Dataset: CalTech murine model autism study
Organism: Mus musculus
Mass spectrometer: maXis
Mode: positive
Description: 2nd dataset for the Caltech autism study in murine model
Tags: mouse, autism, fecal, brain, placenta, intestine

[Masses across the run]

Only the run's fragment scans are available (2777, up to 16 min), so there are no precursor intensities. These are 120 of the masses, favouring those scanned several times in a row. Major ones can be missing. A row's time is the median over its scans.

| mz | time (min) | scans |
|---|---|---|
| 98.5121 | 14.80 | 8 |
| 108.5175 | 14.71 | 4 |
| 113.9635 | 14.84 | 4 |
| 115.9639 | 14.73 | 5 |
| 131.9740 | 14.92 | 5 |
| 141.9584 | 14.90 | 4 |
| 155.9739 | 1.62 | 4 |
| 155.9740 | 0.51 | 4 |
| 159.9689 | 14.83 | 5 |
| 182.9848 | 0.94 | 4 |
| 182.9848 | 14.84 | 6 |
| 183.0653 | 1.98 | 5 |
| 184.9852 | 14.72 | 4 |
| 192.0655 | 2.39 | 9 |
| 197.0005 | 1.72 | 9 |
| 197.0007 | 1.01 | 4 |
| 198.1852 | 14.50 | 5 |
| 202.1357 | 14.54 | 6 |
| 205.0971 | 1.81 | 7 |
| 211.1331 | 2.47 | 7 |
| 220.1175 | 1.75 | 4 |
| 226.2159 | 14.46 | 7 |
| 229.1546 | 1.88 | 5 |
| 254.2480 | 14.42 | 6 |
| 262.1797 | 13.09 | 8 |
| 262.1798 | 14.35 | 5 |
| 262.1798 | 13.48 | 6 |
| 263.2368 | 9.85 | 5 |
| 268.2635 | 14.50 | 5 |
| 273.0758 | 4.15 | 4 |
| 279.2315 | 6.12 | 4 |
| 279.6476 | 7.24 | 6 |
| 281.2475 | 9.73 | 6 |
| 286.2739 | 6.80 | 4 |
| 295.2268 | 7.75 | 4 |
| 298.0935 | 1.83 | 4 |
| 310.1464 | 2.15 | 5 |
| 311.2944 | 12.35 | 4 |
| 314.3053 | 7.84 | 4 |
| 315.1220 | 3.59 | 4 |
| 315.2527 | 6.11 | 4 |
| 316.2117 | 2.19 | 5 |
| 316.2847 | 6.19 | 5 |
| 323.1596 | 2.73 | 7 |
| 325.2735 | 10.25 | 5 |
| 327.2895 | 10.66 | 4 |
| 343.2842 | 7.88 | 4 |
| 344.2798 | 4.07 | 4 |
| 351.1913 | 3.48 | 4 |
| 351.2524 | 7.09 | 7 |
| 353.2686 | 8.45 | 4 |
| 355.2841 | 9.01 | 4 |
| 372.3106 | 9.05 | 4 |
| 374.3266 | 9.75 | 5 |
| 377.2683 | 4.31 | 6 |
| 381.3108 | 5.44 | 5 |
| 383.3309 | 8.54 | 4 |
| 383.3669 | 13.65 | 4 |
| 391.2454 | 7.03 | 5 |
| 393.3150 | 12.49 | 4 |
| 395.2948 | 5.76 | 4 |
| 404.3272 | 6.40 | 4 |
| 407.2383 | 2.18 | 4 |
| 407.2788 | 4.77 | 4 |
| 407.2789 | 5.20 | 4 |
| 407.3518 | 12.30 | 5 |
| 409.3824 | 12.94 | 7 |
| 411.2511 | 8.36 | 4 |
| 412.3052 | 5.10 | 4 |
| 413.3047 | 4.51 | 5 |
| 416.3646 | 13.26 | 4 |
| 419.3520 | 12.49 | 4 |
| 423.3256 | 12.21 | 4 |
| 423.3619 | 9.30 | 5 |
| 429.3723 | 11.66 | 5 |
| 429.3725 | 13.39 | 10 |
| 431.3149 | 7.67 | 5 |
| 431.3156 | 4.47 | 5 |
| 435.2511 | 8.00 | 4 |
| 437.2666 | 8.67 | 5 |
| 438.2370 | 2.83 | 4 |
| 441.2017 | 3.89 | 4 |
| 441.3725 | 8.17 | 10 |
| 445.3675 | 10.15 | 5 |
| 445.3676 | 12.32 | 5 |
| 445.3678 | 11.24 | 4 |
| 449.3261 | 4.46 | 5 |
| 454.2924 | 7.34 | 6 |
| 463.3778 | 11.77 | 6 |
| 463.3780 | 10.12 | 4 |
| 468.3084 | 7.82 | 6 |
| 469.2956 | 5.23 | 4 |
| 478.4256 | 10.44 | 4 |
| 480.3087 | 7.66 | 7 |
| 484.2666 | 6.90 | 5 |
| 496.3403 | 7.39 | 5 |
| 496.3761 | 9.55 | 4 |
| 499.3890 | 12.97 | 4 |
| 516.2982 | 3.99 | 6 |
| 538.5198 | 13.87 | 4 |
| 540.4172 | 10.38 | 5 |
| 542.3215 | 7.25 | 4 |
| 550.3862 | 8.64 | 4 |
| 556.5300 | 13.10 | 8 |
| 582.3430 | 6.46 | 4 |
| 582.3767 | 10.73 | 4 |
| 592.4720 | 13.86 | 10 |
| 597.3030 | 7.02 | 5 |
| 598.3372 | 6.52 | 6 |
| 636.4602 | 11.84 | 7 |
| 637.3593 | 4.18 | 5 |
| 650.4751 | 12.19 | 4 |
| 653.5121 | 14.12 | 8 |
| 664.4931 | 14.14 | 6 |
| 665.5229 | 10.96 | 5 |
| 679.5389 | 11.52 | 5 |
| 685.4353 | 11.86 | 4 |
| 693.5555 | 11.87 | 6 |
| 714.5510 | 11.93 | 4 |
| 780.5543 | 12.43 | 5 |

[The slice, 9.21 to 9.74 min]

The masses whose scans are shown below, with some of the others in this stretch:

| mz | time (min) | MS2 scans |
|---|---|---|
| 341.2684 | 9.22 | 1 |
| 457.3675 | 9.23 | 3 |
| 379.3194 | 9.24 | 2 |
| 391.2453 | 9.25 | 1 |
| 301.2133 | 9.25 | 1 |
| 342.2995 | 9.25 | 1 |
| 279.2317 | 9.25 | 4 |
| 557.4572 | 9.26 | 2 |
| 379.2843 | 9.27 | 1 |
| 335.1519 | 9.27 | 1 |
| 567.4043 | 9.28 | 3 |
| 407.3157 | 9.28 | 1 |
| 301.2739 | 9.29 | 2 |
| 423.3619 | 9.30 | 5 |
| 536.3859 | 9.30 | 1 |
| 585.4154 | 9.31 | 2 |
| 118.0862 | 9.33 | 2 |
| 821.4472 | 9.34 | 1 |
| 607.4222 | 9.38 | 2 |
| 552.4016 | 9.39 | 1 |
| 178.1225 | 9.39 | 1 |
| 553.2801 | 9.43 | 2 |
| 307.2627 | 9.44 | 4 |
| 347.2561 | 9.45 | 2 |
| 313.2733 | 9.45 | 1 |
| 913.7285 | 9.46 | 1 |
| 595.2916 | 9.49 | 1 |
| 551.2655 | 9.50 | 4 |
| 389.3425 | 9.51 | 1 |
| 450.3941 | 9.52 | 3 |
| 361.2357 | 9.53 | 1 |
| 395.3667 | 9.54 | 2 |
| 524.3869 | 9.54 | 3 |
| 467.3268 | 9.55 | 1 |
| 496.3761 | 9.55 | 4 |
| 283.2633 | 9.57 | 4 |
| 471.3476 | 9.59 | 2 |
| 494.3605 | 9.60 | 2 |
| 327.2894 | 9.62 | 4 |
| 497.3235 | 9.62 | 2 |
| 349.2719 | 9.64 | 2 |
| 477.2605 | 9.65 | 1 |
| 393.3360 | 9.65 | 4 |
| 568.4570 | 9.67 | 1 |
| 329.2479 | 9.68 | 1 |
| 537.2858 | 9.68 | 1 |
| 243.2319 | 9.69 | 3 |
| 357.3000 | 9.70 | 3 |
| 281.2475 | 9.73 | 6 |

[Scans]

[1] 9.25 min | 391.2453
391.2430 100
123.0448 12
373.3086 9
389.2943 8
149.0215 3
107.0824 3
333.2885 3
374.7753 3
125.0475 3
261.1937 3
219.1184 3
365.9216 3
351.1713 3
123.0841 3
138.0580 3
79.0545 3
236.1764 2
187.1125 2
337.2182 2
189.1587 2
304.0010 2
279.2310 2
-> Best ion formula, uncertain: C21H36NaO5+.

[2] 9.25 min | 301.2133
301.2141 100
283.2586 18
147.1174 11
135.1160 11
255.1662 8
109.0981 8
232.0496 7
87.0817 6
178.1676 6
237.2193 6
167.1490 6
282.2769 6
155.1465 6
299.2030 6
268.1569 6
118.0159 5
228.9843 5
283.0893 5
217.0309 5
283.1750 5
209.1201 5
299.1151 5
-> Best ion formula, uncertain: C18H30NaO2+.

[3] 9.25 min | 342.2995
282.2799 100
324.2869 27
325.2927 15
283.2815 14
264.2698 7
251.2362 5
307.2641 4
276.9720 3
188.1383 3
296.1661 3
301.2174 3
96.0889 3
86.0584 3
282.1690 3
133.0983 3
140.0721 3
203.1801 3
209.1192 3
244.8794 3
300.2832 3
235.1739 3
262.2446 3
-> C20H40NO3+; most likely C20H39NO3 as [M+H]+. No structure assigned.
Assigned peaks: 251.2362 C17H31O+ (C3H9NO2 lost); 282.2799 C18H36NO+ (C2H4O2 lost)

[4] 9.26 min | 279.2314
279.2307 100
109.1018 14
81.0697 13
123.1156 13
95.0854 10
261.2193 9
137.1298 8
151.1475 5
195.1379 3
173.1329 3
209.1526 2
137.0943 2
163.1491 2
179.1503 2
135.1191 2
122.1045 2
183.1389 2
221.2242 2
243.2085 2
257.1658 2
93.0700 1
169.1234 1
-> The ion is C18H31O2+. A better scan would help confirm this.

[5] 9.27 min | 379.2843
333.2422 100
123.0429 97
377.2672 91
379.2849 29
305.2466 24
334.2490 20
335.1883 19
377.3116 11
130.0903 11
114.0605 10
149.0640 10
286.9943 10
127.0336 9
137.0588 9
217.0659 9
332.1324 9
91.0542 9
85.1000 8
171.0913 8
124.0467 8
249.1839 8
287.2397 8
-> The ion is C23H39O4+. A better scan would help confirm this.

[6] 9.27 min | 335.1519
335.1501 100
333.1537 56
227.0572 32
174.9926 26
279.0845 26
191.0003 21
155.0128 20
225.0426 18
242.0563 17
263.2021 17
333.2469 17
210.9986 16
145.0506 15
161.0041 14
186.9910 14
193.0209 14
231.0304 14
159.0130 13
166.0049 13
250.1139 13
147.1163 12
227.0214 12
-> Fragments with one fitting formula: 147.1163 C11H15+, 145.0506 C7H5N4+. Formula: undetermined. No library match.

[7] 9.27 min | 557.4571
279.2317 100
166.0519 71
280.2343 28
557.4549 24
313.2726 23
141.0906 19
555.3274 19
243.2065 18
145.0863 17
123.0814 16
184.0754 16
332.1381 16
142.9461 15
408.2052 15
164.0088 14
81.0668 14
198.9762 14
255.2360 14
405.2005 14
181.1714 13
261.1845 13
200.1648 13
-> Best ion formula, uncertain: C36H61O4+. Much of the strong signal is not assigned to this ion.

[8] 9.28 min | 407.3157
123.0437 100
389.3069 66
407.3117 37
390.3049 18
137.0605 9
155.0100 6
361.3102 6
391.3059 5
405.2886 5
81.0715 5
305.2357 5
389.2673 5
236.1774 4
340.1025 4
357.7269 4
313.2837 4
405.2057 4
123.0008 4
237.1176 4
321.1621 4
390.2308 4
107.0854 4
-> Best ion formula, uncertain: C25H43O4+. A better scan would help confirm this.
Assigned peaks: 107.0854 C8H11+; 123.0437 C7H7O2+; 137.0605 C8H9O2+; 361.3102 C24H41O2+ (CH2O2 lost); 407.3117 C25H43O4+ (precursor)

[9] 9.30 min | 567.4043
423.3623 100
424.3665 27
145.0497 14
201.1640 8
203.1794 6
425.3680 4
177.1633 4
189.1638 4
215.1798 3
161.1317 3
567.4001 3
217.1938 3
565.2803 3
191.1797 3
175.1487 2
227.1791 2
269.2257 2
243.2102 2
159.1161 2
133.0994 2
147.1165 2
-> Best ion formula, uncertain: C36H55O5+. Class: Prenol lipids.
Candidates for C36H56O6 [M+H-H2O]+, with the chance of each: CC1=C(O)C(=O)CC(OC2CC(C)(C)CC3C4=CCC5C6(C)CCC(O)C(C)(CO)C6CCC5(C)C4(C)CCC23C)O1, p=0.14; other, p=0.86
Assigned peaks: 145.0497 C6H9O4+; 177.1633 C13H21+; 201.1640 C15H21+; 203.1794 C15H23+; 423.3623 C30H47O+ (C6H8O4 lost); 567.4001 C36H55O5+ (precursor)

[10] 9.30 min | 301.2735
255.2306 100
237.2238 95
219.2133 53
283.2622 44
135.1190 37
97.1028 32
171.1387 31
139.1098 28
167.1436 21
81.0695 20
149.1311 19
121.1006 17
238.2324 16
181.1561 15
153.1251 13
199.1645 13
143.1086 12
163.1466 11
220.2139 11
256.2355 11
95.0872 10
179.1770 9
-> The ion is C18H37O3+. A better scan would help confirm this. Much of the strong signal is not assigned to this ion.

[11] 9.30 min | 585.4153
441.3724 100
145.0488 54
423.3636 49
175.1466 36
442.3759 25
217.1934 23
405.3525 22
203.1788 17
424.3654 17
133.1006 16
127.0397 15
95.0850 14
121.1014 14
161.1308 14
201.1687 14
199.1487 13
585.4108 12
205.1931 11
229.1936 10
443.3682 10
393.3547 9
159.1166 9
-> Best ion formula, uncertain: C36H57O6+.
Assigned peaks: 95.0850 C7H11+; 121.1014 C9H13+; 127.0397 C6H7O3+; 133.1006 C10H13+; 145.0488 C6H9O4+; 159.1166 C12H15+; 199.1487 C15H19+; 203.1788 C15H23+; 405.3525 C30H45+ (C6H12O6 lost); 423.3636 C30H47O+ (C6H10O5 lost); 441.3724 C30H49O2+ (C6H8O4 lost); 443.3682 C33H47+; 585.4108 C36H57O6+ (precursor)

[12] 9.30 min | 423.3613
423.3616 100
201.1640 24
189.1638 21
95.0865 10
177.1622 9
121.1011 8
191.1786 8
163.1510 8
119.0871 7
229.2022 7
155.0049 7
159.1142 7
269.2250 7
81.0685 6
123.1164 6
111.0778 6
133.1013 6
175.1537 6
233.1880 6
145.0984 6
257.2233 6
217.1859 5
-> The ion is C30H47O+.

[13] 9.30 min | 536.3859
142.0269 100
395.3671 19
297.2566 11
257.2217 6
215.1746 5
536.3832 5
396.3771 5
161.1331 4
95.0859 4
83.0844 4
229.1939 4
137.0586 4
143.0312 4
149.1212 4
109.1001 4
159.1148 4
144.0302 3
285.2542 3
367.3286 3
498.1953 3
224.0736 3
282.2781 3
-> Best ion formula, uncertain: C31H55NO4P+. A better scan would help confirm this.
Assigned peaks: 95.0859 C7H11+; 142.0269 C2H9NO4P+; 161.1331 C12H17+; 297.2566 C22H33+; 395.3671 C29H47+ (C2H8NO4P lost); 536.3832 C31H55NO4P+ (precursor)

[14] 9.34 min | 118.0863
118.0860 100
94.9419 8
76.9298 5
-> Best ion formula, uncertain: C5H12NO2+.

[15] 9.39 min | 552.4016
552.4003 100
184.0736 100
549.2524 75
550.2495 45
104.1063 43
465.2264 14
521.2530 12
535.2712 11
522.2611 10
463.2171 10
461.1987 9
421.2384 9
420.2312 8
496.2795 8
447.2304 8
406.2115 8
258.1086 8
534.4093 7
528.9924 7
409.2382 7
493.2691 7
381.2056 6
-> Fragments are those of a lysophosphatidylcholine. Mass fits LPC 20:0, C28H58NO7P, as [M+H]+.
Assigned peaks: 104.1063 C5H14NO+; 184.0736 C5H15NO4P+; 552.4003 C28H59NO7P+ (precursor)

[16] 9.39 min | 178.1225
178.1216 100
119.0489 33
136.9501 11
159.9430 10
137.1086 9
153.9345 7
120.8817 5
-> The ion is C11H16NO+.

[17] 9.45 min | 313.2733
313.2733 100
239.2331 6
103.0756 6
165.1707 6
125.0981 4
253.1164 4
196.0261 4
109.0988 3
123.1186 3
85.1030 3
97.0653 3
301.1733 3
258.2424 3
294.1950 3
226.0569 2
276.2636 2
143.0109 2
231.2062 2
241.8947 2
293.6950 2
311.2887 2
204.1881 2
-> Best ion formula, uncertain: C19H37O3+.

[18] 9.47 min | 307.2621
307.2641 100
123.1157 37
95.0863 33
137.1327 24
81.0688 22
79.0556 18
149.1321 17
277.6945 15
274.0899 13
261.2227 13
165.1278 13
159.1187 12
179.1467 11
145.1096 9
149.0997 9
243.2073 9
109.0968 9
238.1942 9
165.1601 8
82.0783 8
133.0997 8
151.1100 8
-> Best ion formula, uncertain: C20H35O2+.

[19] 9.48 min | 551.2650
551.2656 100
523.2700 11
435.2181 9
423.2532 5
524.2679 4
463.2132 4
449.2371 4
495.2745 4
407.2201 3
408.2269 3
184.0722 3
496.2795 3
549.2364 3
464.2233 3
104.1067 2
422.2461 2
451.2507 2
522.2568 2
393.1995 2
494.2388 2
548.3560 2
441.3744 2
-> Precursor loses CO to 523.2700. Fragments with one fitting formula: 104.1067 C5H14NO+. Possible markers: 104.1067 (choline). Formula: undetermined. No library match.

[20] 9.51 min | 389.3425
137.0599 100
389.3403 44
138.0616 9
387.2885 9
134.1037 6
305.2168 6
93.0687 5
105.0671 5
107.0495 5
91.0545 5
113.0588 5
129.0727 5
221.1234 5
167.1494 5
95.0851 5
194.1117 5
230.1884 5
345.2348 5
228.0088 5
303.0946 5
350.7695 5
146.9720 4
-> Fragments with one fitting formula: 137.0599 C8H9O2+, 107.0495 C7H7O+, 91.0545 C7H7+. Candidate ion formulas, none certain: C26H45O2+, score 0.23. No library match.

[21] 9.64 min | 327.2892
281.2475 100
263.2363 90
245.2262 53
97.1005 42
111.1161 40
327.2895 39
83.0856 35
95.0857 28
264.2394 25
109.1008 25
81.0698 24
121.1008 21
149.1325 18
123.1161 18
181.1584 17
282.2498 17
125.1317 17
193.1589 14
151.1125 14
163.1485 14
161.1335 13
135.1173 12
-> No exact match. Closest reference: FA 18:2 ethyl ester ([M+H]+ 309.2788), shifted by +18.0106 (+H2O). Ion formula C20H39O3+. Most simply water added: a hydrated form, or a less dehydrated ion of the same compound, position undetermined. The scaffold is a hypothesis.
Assigned peaks: 81.0698 C6H9+; 83.0856 C6H11+; 95.0857 C7H11+; 97.1005 C7H13+; 109.1008 C8H13+; 111.1161 C8H15+; 121.1008 C9H13+; 123.1161 C9H15+; 125.1317 C9H17+; 135.1173 C10H15+; 149.1325 C11H17+; 151.1125 C10H15O+; 163.1485 C12H19+; 181.1584 C12H21O+ (C8H18O2 lost); 245.2262 C18H29+; 263.2363 C18H31O+; 281.2475 C18H33O2+ (C2H6O lost); 327.2895 C20H39O3+ (precursor)

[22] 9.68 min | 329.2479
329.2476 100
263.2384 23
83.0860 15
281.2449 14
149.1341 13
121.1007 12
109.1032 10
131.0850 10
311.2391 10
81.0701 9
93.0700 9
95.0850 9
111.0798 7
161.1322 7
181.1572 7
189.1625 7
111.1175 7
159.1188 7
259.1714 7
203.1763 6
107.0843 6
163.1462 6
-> Best ion formula, uncertain: C22H33O2+.

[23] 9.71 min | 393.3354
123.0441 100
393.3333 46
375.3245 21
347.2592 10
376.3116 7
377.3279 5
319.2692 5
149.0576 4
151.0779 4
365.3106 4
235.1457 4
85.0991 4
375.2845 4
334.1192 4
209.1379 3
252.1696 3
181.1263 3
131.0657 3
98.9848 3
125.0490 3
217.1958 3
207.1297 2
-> C25H45O3+; most likely C25H44O3 as [M+H]+. No structure assigned.
Assigned peaks: 123.0441 C7H7O2+; 375.3245 C25H43O2+ (H2O lost); 393.3333 C25H45O3+ (precursor)

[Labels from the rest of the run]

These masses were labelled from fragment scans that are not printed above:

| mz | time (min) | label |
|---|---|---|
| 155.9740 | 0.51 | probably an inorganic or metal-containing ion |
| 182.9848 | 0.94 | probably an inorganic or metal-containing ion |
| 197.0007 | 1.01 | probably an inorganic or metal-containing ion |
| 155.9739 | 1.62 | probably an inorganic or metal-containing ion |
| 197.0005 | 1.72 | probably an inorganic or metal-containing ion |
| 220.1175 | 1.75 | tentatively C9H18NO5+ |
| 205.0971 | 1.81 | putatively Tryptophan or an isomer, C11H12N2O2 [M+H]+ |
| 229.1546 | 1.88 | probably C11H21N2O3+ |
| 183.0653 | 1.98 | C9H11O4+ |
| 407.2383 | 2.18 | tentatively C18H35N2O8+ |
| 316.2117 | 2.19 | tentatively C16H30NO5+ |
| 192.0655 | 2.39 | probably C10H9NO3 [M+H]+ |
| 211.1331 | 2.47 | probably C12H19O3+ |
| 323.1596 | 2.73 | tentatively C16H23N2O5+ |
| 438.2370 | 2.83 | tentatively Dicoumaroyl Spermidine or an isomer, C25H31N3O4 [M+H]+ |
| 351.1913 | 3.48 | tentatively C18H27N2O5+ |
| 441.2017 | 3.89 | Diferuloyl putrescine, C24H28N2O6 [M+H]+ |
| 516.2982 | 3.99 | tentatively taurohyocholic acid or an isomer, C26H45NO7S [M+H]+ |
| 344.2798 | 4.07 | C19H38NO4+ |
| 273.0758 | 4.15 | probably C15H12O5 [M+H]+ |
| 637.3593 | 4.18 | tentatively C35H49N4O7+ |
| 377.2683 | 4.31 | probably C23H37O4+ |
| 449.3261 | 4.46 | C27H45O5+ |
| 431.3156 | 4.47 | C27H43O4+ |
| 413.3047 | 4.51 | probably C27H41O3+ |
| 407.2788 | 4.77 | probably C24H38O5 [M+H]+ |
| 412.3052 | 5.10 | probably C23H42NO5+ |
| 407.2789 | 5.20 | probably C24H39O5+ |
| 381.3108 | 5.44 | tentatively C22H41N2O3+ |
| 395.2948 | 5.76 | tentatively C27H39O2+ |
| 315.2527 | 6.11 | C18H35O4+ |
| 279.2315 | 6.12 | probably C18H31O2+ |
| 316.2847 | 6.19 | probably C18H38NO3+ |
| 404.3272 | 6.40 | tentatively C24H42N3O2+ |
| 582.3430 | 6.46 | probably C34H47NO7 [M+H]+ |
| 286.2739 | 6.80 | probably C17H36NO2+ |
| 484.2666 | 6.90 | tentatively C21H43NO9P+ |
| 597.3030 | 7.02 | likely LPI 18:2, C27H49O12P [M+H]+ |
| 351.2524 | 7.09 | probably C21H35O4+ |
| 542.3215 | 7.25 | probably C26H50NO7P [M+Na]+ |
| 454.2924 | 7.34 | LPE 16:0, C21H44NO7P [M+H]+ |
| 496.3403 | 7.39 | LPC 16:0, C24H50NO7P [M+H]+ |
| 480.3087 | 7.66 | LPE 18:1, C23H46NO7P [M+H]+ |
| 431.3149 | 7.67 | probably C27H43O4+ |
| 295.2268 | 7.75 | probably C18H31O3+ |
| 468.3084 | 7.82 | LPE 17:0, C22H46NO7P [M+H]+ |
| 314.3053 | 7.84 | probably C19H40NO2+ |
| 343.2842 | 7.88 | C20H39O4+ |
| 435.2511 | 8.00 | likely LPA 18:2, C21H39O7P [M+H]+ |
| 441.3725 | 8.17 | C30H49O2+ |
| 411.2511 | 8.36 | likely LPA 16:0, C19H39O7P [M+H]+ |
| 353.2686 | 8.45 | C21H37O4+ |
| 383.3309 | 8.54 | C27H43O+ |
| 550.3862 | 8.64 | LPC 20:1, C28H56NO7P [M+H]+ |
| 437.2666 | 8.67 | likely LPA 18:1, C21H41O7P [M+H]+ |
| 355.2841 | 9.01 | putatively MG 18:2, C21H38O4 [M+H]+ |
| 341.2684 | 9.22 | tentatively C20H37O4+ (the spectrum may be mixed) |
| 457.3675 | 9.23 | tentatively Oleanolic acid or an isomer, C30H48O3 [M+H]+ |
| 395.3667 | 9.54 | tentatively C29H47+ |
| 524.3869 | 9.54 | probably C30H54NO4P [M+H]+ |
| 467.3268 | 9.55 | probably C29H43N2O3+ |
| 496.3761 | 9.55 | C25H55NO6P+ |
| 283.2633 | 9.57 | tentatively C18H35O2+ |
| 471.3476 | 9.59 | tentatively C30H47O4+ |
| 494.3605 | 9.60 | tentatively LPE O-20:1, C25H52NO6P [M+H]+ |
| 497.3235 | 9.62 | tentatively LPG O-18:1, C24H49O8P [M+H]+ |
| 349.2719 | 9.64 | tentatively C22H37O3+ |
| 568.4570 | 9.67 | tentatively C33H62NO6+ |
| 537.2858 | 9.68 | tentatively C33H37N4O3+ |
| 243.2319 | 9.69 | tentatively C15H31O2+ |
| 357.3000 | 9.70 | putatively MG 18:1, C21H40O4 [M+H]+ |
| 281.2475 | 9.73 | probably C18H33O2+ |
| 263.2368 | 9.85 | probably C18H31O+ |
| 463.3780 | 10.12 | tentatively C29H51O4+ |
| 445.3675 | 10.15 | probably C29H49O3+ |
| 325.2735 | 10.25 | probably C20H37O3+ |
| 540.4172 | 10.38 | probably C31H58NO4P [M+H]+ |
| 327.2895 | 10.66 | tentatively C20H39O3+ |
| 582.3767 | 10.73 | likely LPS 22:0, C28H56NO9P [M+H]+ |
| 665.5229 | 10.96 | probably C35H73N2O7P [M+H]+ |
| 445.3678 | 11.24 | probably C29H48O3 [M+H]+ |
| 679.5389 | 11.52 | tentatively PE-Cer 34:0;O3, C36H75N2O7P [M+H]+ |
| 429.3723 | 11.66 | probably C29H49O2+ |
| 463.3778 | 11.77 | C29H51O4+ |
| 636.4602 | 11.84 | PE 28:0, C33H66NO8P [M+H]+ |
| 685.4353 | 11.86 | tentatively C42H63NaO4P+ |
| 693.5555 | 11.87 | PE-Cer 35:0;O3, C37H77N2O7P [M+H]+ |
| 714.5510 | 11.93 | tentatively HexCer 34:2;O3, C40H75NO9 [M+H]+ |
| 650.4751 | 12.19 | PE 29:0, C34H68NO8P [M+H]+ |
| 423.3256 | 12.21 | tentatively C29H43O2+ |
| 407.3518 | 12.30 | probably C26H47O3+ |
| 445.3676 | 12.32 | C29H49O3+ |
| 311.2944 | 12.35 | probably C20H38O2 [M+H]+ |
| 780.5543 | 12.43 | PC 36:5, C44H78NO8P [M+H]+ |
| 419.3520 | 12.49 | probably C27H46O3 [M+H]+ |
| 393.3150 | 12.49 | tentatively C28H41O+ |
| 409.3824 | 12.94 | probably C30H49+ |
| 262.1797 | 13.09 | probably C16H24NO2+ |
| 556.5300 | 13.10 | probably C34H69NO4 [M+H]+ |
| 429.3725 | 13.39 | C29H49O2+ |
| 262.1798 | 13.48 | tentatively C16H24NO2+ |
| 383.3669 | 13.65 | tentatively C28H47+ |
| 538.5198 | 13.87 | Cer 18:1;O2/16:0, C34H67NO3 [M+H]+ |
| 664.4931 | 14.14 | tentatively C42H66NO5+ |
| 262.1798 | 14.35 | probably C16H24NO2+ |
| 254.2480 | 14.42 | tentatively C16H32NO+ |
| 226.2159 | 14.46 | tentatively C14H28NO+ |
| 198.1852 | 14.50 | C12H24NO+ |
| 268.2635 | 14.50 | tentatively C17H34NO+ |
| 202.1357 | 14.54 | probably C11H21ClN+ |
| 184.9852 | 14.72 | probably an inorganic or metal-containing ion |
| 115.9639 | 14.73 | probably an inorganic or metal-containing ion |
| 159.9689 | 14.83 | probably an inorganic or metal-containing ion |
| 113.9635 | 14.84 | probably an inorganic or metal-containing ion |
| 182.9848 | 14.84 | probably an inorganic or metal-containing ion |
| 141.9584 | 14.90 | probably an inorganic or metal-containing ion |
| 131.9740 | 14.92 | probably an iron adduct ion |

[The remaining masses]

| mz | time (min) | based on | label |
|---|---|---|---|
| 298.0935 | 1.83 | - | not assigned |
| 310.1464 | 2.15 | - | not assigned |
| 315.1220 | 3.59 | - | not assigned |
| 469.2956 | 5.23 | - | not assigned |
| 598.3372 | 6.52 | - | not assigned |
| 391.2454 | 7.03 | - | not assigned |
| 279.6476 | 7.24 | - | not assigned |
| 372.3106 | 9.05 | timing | probably [M+NH4]+ of the molecule that gives 355.2841 (putatively MG 18:2) |
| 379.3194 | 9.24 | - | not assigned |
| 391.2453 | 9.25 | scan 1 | tentatively C21H36NaO5+ |
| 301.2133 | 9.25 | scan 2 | tentatively C18H30NaO2+ |
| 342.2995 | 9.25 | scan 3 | probably C20H39NO3 [M+H]+ |
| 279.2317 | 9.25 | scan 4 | probably C18H31O2+ |
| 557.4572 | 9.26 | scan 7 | tentatively C36H61O4+ (the spectrum may be mixed) |
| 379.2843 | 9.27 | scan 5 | probably C23H39O4+ |
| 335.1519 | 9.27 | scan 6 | not assigned |
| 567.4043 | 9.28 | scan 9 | tentatively C36H55O5+ |
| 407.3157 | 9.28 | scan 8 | tentatively C25H43O4+ |
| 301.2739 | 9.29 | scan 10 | probably C18H37O3+ (the spectrum may be mixed) |
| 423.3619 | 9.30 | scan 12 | probably C30H47O+ |
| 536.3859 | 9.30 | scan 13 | tentatively C31H55NO4P+ |
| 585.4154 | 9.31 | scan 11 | tentatively C36H57O6+ |
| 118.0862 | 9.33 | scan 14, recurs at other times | tentatively C5H12NO2+ (perhaps background, or a peak's tail) |
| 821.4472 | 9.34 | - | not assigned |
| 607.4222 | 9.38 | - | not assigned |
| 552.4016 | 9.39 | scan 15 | LPC 20:0, C28H58NO7P [M+H]+ |
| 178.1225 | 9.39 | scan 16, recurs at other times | probably C11H16NO+ (perhaps background, or a peak's tail) |
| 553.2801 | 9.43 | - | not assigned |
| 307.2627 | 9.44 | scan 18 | tentatively C20H35O2+ |
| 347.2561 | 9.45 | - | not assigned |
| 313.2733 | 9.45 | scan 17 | tentatively C19H37O3+ |
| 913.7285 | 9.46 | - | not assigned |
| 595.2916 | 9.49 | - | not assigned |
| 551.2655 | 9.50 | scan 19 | not assigned |
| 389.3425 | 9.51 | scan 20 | not assigned |
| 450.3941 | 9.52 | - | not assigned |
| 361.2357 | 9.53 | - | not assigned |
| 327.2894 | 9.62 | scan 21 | C20H39O3+ |
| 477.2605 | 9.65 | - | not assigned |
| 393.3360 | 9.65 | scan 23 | probably C25H44O3 [M+H]+ |
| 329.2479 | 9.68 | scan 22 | tentatively C22H33O2+ |
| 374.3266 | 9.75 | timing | probably [M+NH4]+ of the molecule that gives 357.3000 (putatively MG 18:1) |
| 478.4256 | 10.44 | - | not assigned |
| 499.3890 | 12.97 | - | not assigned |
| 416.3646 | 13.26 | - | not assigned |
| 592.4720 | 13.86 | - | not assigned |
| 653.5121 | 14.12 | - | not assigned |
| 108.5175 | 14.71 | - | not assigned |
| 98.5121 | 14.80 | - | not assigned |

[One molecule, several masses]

- At 9.01 min, 2 masses probably come from one molecule, putatively MG 18:2 (C21H38O4): 355.2841 [M+H]+ and 372.3106 [M+NH4]+.
- At 9.70 min, 2 masses probably come from one molecule, putatively MG 18:1 (C21H40O4): 357.3000 [M+H]+ and 374.3266 [M+NH4]+.